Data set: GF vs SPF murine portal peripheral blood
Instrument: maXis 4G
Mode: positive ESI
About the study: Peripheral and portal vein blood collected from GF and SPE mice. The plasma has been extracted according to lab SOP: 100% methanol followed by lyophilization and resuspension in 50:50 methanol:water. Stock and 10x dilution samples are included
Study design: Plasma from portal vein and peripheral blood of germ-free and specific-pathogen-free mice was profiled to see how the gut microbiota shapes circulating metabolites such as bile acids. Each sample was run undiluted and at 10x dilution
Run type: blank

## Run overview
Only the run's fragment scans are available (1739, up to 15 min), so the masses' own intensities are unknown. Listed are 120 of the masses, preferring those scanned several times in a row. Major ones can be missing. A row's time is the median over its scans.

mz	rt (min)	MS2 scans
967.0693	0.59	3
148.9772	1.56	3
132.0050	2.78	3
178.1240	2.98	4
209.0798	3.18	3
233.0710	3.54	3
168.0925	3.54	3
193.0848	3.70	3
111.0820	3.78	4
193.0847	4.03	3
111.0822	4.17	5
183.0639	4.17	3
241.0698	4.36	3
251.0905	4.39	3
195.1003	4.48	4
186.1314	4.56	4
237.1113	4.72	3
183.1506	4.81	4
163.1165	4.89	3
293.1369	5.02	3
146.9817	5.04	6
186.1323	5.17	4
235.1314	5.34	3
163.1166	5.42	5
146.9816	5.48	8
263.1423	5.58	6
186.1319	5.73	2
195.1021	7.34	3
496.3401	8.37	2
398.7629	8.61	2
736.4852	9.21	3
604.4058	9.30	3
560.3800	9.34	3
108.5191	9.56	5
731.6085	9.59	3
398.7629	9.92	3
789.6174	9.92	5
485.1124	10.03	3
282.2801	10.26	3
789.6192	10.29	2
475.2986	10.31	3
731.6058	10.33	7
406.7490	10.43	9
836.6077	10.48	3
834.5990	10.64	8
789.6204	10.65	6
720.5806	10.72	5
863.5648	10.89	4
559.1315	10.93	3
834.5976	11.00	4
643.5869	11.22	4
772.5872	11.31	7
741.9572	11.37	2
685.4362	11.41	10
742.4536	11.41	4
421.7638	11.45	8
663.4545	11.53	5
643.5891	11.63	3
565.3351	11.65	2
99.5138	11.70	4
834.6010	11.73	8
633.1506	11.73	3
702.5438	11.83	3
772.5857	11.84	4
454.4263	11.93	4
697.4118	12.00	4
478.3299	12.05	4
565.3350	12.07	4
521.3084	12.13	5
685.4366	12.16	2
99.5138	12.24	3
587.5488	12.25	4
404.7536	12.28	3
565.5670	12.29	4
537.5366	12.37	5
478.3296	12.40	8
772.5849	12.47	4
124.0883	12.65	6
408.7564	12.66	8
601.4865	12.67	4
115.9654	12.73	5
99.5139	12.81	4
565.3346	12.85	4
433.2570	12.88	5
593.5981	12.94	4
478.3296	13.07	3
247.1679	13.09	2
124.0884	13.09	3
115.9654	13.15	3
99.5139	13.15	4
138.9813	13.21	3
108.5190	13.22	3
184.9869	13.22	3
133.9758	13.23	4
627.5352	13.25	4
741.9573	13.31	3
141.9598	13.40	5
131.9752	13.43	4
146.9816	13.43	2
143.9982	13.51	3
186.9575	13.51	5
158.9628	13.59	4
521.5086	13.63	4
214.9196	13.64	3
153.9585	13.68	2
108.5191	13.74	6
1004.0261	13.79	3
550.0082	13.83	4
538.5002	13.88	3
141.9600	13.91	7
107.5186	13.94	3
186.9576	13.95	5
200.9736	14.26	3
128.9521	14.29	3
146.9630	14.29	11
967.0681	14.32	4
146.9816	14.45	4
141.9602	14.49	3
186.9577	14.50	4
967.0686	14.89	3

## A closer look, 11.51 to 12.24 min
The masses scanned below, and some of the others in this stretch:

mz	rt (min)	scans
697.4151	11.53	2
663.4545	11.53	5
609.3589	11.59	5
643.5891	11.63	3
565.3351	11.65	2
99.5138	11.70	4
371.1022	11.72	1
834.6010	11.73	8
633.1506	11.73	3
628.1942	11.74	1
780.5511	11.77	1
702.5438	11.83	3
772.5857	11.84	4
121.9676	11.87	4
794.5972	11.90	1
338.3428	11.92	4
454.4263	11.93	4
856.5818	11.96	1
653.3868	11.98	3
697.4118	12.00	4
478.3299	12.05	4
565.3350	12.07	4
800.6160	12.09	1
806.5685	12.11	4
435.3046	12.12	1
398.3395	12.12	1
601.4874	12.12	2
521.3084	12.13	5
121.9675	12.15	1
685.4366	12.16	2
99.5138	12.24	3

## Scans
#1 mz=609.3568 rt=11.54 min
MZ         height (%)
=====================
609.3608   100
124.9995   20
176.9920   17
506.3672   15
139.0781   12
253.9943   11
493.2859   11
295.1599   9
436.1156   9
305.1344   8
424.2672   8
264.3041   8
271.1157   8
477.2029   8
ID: Likely siloxane background ion. This scan alone may not settle the call.

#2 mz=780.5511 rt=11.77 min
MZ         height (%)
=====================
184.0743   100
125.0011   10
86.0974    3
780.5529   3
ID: Fragment formulas: 184.0743 C5H15NO4P+, 125.0011 C2H6O4P+. [M+H]+ of PC 36:5, C44H78NO8P (rule-based lipid annotation).

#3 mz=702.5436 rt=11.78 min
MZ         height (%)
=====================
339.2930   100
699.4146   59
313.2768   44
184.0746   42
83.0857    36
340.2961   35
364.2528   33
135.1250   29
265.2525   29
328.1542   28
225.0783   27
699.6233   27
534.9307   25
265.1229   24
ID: Ion C39H77NO7P+, likely [M+H]+ of C39H76NO7P; structure open.

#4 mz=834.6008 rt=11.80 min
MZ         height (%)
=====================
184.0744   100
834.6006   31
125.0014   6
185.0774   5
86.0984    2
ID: Lipid: PC 40:6 (C48H84NO8P, [M+H]+).

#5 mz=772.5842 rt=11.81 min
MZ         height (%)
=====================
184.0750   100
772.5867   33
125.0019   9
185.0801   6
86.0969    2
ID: Ion formula probably C43H83NO8P+. Likely class: Glycerophospholipids. This scan alone may not settle the call.

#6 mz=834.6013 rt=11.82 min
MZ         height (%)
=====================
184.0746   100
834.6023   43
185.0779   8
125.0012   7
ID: Fragments are those of a phosphatidylcholine. Mass fits PC 40:6, C48H84NO8P, as [M+H]+. Only the total of carbons and double bonds is known.

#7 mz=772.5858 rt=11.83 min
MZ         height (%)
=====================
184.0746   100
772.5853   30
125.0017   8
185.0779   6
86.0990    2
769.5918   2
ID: Ion formula C43H83NO8P+; adduct and structure open. Likely class: Glycerophospholipids.

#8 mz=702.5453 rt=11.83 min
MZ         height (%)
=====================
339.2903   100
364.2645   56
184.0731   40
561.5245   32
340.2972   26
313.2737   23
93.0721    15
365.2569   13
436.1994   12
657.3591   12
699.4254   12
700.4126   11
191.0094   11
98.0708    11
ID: Ion formula C39H77NO7P+; adduct and structure open. Likely class: Glycerophospholipids.

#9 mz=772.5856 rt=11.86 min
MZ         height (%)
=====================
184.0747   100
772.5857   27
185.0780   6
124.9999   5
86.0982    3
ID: Ion formula C43H83NO8P+; adduct and structure open.

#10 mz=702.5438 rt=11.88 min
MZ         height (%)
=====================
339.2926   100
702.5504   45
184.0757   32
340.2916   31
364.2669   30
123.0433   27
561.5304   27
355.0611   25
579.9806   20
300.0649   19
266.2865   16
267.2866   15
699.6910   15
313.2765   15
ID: Losses from the precursor: C2H8NO4P to 561.5304. Ion formula probably C39H77NO7P+.

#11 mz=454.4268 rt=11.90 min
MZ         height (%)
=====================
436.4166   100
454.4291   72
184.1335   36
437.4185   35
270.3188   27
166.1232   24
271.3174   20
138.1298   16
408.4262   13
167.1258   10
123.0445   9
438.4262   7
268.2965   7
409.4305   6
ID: Ion formula probably C28H56NO3+. This scan alone may not settle the call.

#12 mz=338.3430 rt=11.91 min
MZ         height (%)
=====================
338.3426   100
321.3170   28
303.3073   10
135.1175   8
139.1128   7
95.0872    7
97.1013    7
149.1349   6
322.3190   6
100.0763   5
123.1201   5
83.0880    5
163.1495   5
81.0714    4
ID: Fragments: 321.3170 C22H41O+, 303.3073 C22H39+, 139.1128 C9H15O+, 135.1175 C10H15+, 100.0763 C5H10NO+, 97.1013 C7H13+. Ion C22H44NO+, likely [M+H]+ of C22H43NO; structure open. Likely class: Fatty Acyls.

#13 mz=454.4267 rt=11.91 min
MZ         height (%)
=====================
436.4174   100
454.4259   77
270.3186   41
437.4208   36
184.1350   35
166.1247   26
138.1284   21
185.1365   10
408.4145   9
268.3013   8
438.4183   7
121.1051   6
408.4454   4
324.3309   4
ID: Losses from the precursor: H2O to 436.4174. Ion formula C28H56NO3+; adduct and structure open. This scan alone may not settle the call.

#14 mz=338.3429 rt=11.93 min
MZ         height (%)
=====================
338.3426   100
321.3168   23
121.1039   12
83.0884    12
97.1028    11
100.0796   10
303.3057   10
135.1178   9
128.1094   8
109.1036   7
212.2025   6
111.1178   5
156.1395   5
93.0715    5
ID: Ion formula C22H44NO+; adduct and structure open. This scan alone may not settle the call.

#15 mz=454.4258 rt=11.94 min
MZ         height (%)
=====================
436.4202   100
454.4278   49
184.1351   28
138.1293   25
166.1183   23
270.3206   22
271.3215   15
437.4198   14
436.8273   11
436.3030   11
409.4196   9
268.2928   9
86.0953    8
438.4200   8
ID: Ion formula probably C28H56NO3+.

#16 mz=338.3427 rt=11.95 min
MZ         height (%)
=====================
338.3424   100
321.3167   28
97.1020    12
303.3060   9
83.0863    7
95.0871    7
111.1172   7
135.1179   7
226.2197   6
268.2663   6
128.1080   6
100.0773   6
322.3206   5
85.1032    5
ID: Ion C22H44NO+, likely [M+H]+ of C22H43NO; structure open. Likely class: Fatty Acyls.

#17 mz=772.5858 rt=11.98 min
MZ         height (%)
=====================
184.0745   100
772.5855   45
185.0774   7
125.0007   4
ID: Ion formula C43H83NO8P+; adduct and structure open. Likely class: Glycerophospholipids.

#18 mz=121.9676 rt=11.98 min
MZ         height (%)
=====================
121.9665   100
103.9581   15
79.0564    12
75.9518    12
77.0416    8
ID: Likely inorganic or metal-containing ion. This scan alone may not settle the call.

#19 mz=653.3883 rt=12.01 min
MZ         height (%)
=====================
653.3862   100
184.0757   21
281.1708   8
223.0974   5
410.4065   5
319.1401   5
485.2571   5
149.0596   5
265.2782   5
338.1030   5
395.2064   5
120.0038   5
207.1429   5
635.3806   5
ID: Losses from the precursor: H2O to 635.3806.

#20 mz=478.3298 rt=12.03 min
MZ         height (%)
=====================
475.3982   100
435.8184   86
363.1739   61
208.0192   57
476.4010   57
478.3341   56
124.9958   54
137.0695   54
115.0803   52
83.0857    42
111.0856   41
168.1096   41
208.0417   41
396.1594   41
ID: Ion formula probably C24H49NO6P+. This scan alone may not settle the call.

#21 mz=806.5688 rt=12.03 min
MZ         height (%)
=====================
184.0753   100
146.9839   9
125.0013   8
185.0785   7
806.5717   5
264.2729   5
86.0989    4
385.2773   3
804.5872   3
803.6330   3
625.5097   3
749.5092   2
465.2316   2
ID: Ion C46H81NO8P+, likely [M+H]+ of C46H80NO8P; structure open.

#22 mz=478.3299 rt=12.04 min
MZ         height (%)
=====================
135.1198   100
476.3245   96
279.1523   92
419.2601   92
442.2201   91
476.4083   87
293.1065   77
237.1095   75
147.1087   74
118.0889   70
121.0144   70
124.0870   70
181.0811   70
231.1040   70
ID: Losses from the precursor: C3H9N to 419.2601. Ion formula probably C24H49NO6P+. This scan alone may not settle the call.

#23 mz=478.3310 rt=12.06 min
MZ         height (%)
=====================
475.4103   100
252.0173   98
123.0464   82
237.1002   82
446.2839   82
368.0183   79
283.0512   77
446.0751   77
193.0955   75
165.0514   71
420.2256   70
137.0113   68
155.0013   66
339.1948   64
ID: Ion formula probably C24H49NO6P+. This scan alone may not settle the call.

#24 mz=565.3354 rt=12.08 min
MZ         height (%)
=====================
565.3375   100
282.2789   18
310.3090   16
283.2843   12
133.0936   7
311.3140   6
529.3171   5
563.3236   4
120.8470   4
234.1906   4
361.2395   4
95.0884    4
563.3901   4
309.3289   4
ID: Losses from the precursor: 2 H2O to 529.3171.

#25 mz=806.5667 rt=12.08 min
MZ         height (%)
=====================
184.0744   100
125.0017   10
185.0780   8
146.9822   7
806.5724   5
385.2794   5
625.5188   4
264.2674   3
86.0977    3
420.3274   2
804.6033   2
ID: Assigned product ions: 625.5188 C34H74O7P+, 184.0744 C5H15NO4P+. Ion C46H81NO8P+, likely [M+H]+ of C46H80NO8P; structure open. Likely class: Glycerophospholipids.

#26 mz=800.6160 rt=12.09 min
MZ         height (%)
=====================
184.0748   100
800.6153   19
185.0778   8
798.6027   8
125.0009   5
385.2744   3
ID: Ion formula C45H87NO8P+; adduct and structure open. Likely class: Glycerophospholipids.

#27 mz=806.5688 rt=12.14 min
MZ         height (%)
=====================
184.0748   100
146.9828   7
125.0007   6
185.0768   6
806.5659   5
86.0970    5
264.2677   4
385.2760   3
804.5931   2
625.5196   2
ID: Fragments: 184.0748 C5H15NO4P+, 125.0007 C2H6O4P+, 86.0970 C5H12N+. Ion C46H81NO8P+, likely [M+H]+ of C46H80NO8P; structure open. Likely class: Glycerophospholipids.

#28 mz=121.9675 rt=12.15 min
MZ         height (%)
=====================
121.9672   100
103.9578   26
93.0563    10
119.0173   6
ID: Likely inorganic or metal-containing ion. This scan alone may not settle the call.

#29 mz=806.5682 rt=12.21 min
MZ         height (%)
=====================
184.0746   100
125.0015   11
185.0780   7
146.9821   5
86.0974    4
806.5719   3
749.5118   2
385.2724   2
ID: [M+H]+ of PC 38:6, C46H80NO8P.

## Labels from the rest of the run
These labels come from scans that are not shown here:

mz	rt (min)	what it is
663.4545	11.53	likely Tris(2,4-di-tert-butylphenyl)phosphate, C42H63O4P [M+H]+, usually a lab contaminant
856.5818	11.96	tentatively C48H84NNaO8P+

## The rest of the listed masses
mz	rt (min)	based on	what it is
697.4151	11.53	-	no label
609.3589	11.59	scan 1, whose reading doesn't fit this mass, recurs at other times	no label (perhaps background, or a peak's tail)
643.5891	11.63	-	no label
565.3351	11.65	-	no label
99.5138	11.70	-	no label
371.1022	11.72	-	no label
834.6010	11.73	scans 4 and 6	PC 40:6, C48H84NO8P [M+H]+
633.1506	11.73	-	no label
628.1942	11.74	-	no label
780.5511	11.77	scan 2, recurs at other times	PC 36:5, C44H78NO8P [M+H]+ (perhaps background, or a peak's tail)
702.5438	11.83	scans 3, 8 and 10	probably C39H76NO7P [M+H]+
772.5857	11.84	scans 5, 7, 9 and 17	tentatively C43H83NO8P+
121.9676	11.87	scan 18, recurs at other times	probably an inorganic or metal-containing ion (perhaps background, or a peak's tail)
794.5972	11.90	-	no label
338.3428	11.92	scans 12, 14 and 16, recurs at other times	probably C22H43NO [M+H]+ (perhaps background, or a peak's tail)
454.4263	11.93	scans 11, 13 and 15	tentatively C28H56NO3+
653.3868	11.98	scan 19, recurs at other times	no label (perhaps background, or a peak's tail)
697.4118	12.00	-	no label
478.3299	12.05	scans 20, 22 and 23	tentatively C24H49NO6P+
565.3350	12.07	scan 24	no label
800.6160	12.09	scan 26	C45H87NO8P+
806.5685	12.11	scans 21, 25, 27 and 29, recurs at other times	PC 38:6, C46H80NO8P [M+H]+ (perhaps background, or a peak's tail)
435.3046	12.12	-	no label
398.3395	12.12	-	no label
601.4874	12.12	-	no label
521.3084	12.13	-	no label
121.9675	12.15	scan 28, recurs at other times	probably an inorganic or metal-containing ion (perhaps background, or a peak's tail)
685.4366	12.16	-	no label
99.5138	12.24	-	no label